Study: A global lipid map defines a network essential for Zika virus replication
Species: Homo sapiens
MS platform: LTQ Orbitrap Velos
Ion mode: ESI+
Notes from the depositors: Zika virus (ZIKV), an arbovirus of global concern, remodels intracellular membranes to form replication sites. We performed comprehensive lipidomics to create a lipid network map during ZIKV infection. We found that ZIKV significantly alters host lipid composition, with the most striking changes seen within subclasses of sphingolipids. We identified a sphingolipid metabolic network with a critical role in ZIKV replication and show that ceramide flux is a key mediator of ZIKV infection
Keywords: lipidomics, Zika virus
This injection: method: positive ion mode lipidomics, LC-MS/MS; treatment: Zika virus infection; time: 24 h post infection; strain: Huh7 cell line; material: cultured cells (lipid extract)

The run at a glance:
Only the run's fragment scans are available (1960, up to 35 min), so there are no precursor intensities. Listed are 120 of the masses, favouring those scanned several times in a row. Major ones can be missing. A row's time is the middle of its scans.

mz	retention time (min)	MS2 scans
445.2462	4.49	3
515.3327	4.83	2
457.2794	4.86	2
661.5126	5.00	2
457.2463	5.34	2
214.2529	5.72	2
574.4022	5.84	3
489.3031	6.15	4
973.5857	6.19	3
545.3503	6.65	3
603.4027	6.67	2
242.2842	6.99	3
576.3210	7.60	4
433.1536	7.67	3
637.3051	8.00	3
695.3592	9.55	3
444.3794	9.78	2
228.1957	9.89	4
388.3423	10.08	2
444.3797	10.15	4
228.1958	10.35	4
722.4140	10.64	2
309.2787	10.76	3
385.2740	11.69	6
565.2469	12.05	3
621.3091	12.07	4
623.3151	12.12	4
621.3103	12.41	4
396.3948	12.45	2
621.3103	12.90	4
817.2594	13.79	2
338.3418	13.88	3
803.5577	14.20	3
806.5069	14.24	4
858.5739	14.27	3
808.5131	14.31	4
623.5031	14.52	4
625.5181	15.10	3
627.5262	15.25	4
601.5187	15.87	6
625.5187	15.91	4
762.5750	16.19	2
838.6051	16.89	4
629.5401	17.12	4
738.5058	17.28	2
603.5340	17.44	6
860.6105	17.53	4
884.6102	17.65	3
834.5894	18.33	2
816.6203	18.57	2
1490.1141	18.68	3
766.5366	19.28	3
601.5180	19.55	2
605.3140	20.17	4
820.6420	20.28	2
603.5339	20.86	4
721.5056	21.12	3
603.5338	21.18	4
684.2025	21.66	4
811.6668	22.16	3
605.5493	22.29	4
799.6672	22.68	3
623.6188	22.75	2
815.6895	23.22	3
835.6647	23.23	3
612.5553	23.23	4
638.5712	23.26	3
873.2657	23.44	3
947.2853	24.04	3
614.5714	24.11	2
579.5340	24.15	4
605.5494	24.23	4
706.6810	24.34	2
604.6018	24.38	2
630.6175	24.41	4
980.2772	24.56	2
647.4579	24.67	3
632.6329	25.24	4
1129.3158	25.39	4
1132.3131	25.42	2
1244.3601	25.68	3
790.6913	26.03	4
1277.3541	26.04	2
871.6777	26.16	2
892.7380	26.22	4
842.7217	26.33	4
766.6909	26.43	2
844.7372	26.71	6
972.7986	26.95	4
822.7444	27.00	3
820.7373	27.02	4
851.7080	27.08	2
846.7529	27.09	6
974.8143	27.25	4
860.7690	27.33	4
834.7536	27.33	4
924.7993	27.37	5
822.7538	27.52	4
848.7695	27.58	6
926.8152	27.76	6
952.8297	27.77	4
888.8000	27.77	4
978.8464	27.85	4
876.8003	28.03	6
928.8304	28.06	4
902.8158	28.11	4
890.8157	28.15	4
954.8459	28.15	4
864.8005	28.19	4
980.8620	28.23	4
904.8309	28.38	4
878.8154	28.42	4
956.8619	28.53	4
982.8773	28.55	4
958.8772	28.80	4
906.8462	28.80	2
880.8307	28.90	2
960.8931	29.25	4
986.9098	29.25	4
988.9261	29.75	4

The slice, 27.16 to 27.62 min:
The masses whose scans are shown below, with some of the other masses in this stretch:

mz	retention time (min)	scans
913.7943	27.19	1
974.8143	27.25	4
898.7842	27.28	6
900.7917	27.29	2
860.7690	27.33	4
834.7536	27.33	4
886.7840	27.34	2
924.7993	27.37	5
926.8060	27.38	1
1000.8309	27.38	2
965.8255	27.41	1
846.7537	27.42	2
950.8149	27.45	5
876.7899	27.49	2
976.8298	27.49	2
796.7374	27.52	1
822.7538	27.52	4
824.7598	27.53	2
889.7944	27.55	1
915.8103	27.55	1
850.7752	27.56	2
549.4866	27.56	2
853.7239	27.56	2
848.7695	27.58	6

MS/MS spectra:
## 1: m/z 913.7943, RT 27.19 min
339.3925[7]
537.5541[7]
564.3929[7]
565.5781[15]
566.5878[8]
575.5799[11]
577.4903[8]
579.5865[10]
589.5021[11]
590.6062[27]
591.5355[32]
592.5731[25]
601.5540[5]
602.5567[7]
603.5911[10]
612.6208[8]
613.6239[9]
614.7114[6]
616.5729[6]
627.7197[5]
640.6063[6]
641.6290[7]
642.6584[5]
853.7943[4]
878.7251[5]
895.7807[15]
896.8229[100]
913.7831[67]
Composition C57H105N2O6+; not identified further. This ion alone may not settle the call.

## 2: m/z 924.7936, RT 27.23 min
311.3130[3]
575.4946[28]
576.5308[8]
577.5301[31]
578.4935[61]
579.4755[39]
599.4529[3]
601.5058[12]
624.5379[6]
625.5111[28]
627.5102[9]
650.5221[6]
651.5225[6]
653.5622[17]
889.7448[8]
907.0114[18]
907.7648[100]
Tentative composition C59H104NO6+. What was isolated is the M+2 isotope of that ion. Estimated probability 0.64.

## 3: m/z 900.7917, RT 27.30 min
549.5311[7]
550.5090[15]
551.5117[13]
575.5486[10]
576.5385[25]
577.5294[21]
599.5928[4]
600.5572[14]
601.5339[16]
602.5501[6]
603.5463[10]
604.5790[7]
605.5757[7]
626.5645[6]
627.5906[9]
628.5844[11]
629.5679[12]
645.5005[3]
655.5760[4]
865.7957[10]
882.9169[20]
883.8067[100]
Tentative composition C57H104NO6+. What was isolated is the M+2 isotope of that ion.

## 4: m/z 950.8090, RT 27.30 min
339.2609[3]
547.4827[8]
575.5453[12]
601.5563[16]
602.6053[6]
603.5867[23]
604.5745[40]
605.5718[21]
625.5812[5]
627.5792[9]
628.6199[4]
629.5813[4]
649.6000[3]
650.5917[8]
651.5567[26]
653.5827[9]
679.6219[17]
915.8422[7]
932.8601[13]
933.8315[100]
Tentative composition C61H106NO6+. What was isolated is the M+2 isotope of that ion.

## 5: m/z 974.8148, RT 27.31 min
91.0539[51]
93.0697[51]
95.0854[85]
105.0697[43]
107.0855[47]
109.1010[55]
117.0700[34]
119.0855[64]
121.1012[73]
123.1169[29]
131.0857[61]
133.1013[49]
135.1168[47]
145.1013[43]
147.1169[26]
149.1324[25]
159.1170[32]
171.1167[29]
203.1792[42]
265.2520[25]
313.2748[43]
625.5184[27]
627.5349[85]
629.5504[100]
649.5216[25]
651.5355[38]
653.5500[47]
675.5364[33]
[M+NH4]+ of TG 60:9, C63H104O6 (rule-based lipid annotation). Sum composition; the individual chains are not resolved.
Assigned peaks: m/z 675.5364 C45H71O4+; m/z 653.5500 C43H73O4+; m/z 651.5355 C43H71O4+; m/z 649.5216 C43H69O4+; m/z 629.5504 C41H73O4+; m/z 627.5349 C41H71O4+; m/z 625.5184 C41H69O4+; m/z 313.2748 C19H37O3+; m/z 265.2520 C18H33O+; m/z 203.1792 C15H23+; m/z 171.1167 C13H15+; m/z 159.1170 C12H15+; m/z 149.1324 C11H17+; m/z 147.1169 C11H15+; m/z 145.1013 C11H13+; m/z 135.1168 C10H15+; m/z 133.1013 C10H13+; m/z 131.0857 C10H11+; m/z 123.1169 C9H15+; m/z 121.1012 C9H13+; m/z 119.0855 C9H11+; m/z 117.0700 C9H9+; m/z 109.1010 C8H13+; m/z 107.0855 C8H11+; m/z 105.0697 C8H9+; m/z 95.0854 C7H11+; m/z 93.0697 C7H9+; m/z 91.0539 C7H7+

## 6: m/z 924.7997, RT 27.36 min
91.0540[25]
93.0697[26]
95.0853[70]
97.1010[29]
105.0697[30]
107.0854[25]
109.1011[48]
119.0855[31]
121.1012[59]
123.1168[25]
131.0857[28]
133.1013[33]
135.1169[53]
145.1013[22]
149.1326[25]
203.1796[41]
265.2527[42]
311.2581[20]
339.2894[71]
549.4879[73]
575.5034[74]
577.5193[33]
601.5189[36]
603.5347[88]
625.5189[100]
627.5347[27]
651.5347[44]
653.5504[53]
Lipid: TG 56:6 (C59H102O6, [M+NH4]+).
Assigned peaks: m/z 653.5504 C43H73O4+; m/z 651.5347 C43H71O4+; m/z 627.5347 C41H71O4+; m/z 625.5189 C41H69O4+; m/z 603.5347 C39H71O4+; m/z 601.5189 C39H69O4+; m/z 577.5193 C37H69O4+; m/z 575.5034 C37H67O4+; m/z 549.4879 C35H65O4+; m/z 339.2894 C21H39O3+; m/z 311.2581 C19H35O3+; m/z 265.2527 C18H33O+; m/z 203.1796 C15H23+; m/z 149.1326 C11H17+; m/z 145.1013 C11H13+; m/z 135.1169 C10H15+; m/z 133.1013 C10H13+; m/z 131.0857 C10H11+; m/z 123.1168 C9H15+; m/z 121.1012 C9H13+; m/z 119.0855 C9H11+; m/z 109.1011 C8H13+; m/z 107.0854 C8H11+; m/z 105.0697 C8H9+; m/z 97.1010 C7H13+; m/z 95.0853 C7H11+; m/z 93.0697 C7H9+; m/z 91.0540 C7H7+

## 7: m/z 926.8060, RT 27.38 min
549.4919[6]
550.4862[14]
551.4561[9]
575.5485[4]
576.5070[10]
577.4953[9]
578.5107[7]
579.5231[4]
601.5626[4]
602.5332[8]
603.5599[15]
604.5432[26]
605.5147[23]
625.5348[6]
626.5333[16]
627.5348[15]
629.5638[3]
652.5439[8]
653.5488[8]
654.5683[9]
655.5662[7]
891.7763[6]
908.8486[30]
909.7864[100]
Tentative composition C59H106NO6+. What was isolated is the M+2 isotope of that ion.

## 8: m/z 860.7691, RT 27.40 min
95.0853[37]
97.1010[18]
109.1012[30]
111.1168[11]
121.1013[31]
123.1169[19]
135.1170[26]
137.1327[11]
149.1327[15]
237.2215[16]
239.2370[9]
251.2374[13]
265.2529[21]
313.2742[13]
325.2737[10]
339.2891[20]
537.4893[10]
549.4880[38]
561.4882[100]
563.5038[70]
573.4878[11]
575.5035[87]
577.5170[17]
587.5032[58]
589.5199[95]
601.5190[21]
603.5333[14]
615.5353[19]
Lipid: TG 51:3 (C54H98O6, [M+NH4]+).
Assigned peaks: m/z 615.5353 C40H71O4+; m/z 603.5333 C39H71O4+; m/z 601.5190 C39H69O4+; m/z 589.5199 C38H69O4+; m/z 587.5032 C38H67O4+; m/z 577.5170 C37H69O4+; m/z 575.5035 C37H67O4+; m/z 573.4878 C37H65O4+; m/z 563.5038 C36H67O4+; m/z 561.4882 C36H65O4+; m/z 549.4880 C35H65O4+; m/z 537.4893 C34H65O4+; m/z 339.2891 C21H39O3+; m/z 325.2737 C20H37O3+; m/z 313.2742 C19H37O3+; m/z 265.2529 C18H33O+; m/z 251.2374 C17H31O+; m/z 239.2370 C16H31O+; m/z 237.2215 C16H29O+; m/z 149.1327 C11H17+; m/z 137.1327 C10H17+; m/z 135.1170 C10H15+; m/z 123.1169 C9H15+; m/z 121.1013 C9H13+; m/z 111.1168 C8H15+; m/z 109.1012 C8H13+; m/z 97.1010 C7H13+; m/z 95.0853 C7H11+

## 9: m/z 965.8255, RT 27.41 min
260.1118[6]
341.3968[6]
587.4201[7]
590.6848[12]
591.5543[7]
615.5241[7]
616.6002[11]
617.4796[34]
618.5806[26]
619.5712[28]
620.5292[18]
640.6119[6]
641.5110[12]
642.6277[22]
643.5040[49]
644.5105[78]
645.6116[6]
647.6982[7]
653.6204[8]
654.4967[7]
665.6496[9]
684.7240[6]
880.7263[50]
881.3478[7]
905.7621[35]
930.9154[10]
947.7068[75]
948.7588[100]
Tentative composition C61H109N2O6+. This ion alone may not settle the call. Estimated probability 0.78.
Assigned peaks: m/z 905.7621 C59H101O6+ (C2H8N2 lost); m/z 880.7263 C55H96N2O6+•; m/z 645.6116 C38H81N2O5+; m/z 644.5105 C39H68N2O5+•; m/z 643.5040 C39H67N2O5+; m/z 641.5110 C41H69O5+; m/z 620.5292 C41H68N2O2+•; m/z 619.5712 C43H73NO+•; m/z 618.5806 C40H76NO3+; m/z 617.4796 C38H65O6+; m/z 616.6002 C41H78NO2+; m/z 260.1118 C11H18NO6+

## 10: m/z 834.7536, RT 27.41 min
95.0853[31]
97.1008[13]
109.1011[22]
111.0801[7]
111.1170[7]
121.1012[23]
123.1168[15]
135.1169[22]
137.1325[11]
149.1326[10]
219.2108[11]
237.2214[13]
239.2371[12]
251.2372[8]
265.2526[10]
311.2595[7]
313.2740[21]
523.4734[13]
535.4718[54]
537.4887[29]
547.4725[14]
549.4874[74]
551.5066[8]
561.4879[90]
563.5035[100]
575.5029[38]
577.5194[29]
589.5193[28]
Lipid: TG 49:2 (C52H96O6, [M+NH4]+).
Assigned peaks: m/z 589.5193 C38H69O4+; m/z 577.5194 C37H69O4+; m/z 575.5029 C37H67O4+; m/z 563.5035 C36H67O4+; m/z 561.4879 C36H65O4+; m/z 549.4874 C35H65O4+; m/z 547.4725 C35H63O4+; m/z 537.4887 C34H65O4+; m/z 535.4718 C34H63O4+; m/z 523.4734 C33H63O4+; m/z 313.2740 C19H37O3+; m/z 311.2595 C19H35O3+; m/z 265.2526 C18H33O+; m/z 251.2372 C17H31O+; m/z 239.2371 C16H31O+; m/z 237.2214 C16H29O+; m/z 219.2108 C16H27+; m/z 149.1326 C11H17+; m/z 137.1325 C10H17+; m/z 135.1169 C10H15+; m/z 123.1168 C9H15+; m/z 121.1012 C9H13+; m/z 111.1170 C8H15+; m/z 111.0801 C7H11O+; m/z 109.1011 C8H13+; m/z 97.1008 C7H13+; m/z 95.0853 C7H11+

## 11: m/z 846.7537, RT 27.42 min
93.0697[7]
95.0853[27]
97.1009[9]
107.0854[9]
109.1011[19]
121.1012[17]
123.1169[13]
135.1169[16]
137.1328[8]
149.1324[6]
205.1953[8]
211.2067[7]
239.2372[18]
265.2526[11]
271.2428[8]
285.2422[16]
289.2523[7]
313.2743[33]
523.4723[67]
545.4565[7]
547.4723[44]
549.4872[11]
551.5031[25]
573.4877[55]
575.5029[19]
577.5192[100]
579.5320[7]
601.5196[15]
Level 3: TG 50:3 | C53H96O6 | [M+NH4]+. Only the total of carbons and double bonds is known.
Assigned peaks: m/z 601.5196 C39H69O4+; m/z 579.5320 C37H71O4+; m/z 577.5192 C37H69O4+; m/z 575.5029 C37H67O4+; m/z 573.4877 C37H65O4+; m/z 551.5031 C35H67O4+; m/z 549.4872 C35H65O4+; m/z 547.4723 C35H63O4+; m/z 545.4565 C35H61O4+; m/z 523.4723 C33H63O4+; m/z 313.2743 C19H37O3+; m/z 289.2523 C20H33O+; m/z 285.2422 C17H33O3+; m/z 271.2428 C20H31+; m/z 265.2526 C18H33O+; m/z 239.2372 C16H31O+; m/z 211.2067 C14H27O+; m/z 205.1953 C15H25+; m/z 149.1324 C11H17+; m/z 137.1328 C10H17+; m/z 135.1169 C10H15+; m/z 123.1169 C9H15+; m/z 121.1012 C9H13+; m/z 109.1011 C8H13+; m/z 107.0854 C8H11+; m/z 97.1009 C7H13+; m/z 95.0853 C7H11+; m/z 93.0697 C7H9+

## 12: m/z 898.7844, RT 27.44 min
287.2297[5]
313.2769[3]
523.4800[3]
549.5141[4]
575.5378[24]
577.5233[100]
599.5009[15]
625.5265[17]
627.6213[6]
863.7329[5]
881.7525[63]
Composition C57H104NO6+; not identified further. Estimated probability 1.00.
Assigned peaks: m/z 599.5009 C39H67O4+; m/z 577.5233 C40H67NO+•; m/z 575.5378 C38H71O3+

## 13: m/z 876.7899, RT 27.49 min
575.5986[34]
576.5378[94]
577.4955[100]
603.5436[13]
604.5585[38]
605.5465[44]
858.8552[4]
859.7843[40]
Tentative composition C55H104NO6+. What was isolated is the M+2 isotope of that ion.

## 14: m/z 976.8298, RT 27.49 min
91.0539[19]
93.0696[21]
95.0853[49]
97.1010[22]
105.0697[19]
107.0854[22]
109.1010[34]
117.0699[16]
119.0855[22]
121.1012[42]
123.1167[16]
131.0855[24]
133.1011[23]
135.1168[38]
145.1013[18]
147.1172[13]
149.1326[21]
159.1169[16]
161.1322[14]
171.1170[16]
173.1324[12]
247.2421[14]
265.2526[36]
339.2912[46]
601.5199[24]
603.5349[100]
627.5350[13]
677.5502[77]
Composition C63H110NO6+; not identified further. Estimated probability 0.99. Likely class: Glycerolipids.
Assigned peaks: m/z 677.5502 C45H73O4+; m/z 627.5350 C41H71O4+; m/z 603.5349 C39H71O4+; m/z 601.5199 C39H69O4+; m/z 339.2912 C24H37N+•; m/z 265.2526 C18H33O+; m/z 247.2421 C18H31+; m/z 173.1324 C13H17+; m/z 171.1170 C13H15+; m/z 161.1322 C12H17+; m/z 159.1169 C12H15+; m/z 149.1326 C11H17+; m/z 147.1172 C11H15+; m/z 145.1013 C11H13+; m/z 135.1168 C10H15+; m/z 133.1011 C10H13+; m/z 131.0855 C10H11+; m/z 123.1167 C9H15+; m/z 121.1012 C9H13+; m/z 119.0855 C9H11+; m/z 117.0699 C9H9+; m/z 109.1010 C8H13+; m/z 107.0854 C8H11+; m/z 105.0697 C8H9+; m/z 97.1010 C7H13+; m/z 95.0853 C7H11+; m/z 93.0696 C7H9+; m/z 91.0539 C7H7+

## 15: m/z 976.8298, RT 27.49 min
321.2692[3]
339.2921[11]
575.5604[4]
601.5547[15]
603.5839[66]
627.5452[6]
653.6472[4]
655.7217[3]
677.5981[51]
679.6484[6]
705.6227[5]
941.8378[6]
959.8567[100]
Composition C63H110NO6+; not identified further. Estimated probability 0.93.
Assigned peaks: m/z 677.5981 C42H79NO5+•; m/z 603.5839 C44H75+; m/z 601.5547 C40H73O3+; m/z 339.2921 C24H37N+•

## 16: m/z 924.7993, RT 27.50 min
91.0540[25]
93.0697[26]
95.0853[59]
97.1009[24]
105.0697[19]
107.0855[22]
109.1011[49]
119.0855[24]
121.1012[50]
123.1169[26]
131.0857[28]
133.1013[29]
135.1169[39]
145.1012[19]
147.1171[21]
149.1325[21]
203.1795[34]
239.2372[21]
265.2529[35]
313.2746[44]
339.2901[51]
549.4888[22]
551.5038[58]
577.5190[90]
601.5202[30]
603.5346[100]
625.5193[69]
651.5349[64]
[M+NH4]+ of TG 56:6, C59H102O6 (rule-based lipid annotation).
Assigned peaks: m/z 651.5349 C43H71O4+; m/z 625.5193 C41H69O4+; m/z 603.5346 C39H71O4+; m/z 601.5202 C39H69O4+; m/z 577.5190 C37H69O4+; m/z 551.5038 C35H67O4+; m/z 549.4888 C35H65O4+; m/z 339.2901 C21H39O3+; m/z 313.2746 C19H37O3+; m/z 265.2529 C18H33O+; m/z 239.2372 C16H31O+; m/z 203.1795 C15H23+; m/z 149.1325 C11H17+; m/z 147.1171 C11H15+; m/z 145.1012 C11H13+; m/z 135.1169 C10H15+; m/z 133.1013 C10H13+; m/z 131.0857 C10H11+; m/z 123.1169 C9H15+; m/z 121.1012 C9H13+; m/z 119.0855 C9H11+; m/z 109.1011 C8H13+; m/z 107.0855 C8H11+; m/z 105.0697 C8H9+; m/z 97.1009 C7H13+; m/z 95.0853 C7H11+; m/z 93.0697 C7H9+; m/z 91.0540 C7H7+

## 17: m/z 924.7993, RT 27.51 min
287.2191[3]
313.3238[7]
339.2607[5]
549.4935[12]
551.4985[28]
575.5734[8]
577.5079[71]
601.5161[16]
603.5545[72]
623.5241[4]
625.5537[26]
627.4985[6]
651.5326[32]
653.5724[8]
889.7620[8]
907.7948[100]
Composition C59H106NO6+; not identified further. Estimated probability 0.93. Likely class: Glycerolipids.
Assigned peaks: m/z 907.7948 C59H105NO5+•; m/z 889.7620 C59H101O5+ (H2O + NH3 lost); m/z 653.5724 C40H77O6+; m/z 651.5326 C43H71O4+; m/z 627.4985 C40H67O5+; m/z 625.5537 C42H73O3+; m/z 623.5241 C38H71O6+; m/z 603.5545 C36H75O6+; m/z 601.5161 C39H69O4+; m/z 577.5079 C36H67NO4+•; m/z 575.5734 C39H75O2+

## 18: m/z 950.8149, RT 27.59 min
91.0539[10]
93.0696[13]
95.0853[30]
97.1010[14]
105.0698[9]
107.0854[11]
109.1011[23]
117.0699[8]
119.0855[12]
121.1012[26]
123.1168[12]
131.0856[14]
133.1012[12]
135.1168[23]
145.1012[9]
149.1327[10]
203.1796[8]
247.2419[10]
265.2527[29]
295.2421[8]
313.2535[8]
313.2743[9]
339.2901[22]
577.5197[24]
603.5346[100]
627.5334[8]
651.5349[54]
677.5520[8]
Level 3: TG 58:7 | C61H104O6 | [M+NH4]+. Only the total of carbons and double bonds is known.
Assigned peaks: m/z 677.5520 C45H73O4+; m/z 651.5349 C43H71O4+; m/z 627.5334 C41H71O4+; m/z 603.5346 C39H71O4+; m/z 577.5197 C37H69O4+; m/z 339.2901 C21H39O3+; m/z 313.2743 C19H37O3+; m/z 313.2535 C22H33O+; m/z 295.2421 C22H31+; m/z 265.2527 C18H33O+; m/z 247.2419 C18H31+; m/z 203.1796 C15H23+; m/z 149.1327 C11H17+; m/z 145.1012 C11H13+; m/z 135.1168 C10H15+; m/z 133.1012 C10H13+; m/z 131.0856 C10H11+; m/z 123.1168 C9H15+; m/z 121.1012 C9H13+; m/z 119.0855 C9H11+; m/z 117.0699 C9H9+; m/z 109.1011 C8H13+; m/z 107.0854 C8H11+; m/z 105.0698 C8H9+; m/z 97.1010 C7H13+; m/z 95.0853 C7H11+; m/z 93.0696 C7H9+; m/z 91.0539 C7H7+

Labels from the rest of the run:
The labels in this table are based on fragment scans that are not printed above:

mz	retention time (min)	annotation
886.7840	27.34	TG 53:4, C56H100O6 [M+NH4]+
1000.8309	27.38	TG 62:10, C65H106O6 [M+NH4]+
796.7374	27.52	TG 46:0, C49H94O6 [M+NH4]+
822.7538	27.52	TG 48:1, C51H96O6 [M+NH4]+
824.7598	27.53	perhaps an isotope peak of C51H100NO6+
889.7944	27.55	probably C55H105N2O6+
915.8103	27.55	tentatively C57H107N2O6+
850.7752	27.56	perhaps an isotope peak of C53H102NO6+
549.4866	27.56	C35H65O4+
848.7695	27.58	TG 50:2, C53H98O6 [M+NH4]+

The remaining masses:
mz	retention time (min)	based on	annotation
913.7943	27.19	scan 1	probably C57H105N2O6+
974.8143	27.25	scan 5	TG 60:9, C63H104O6 [M+NH4]+
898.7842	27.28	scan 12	C57H104NO6+
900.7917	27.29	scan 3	perhaps an isotope peak of C57H104NO6+
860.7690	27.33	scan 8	TG 51:3, C54H98O6 [M+NH4]+
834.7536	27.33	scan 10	TG 49:2, C52H96O6 [M+NH4]+
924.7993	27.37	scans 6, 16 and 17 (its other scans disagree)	TG 56:6, C59H102O6 [M+NH4]+
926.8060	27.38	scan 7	perhaps an isotope peak of C59H106NO6+
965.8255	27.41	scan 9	tentatively C61H109N2O6+
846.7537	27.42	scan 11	TG 50:3, C53H96O6 [M+NH4]+
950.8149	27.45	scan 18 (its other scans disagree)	TG 58:7, C61H104O6 [M+NH4]+
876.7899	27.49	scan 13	perhaps an isotope peak of C55H104NO6+
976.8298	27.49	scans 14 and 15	C63H110NO6+
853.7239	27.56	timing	probably [M+Na]+ of the molecule that gives 848.7695 (TG 50:2)

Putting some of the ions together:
- At 27.58 min, 2 masses probably come from one molecule, TG 50:2 (C53H98O6): 848.7695 [M+NH4]+ and 853.7239 [M+Na]+.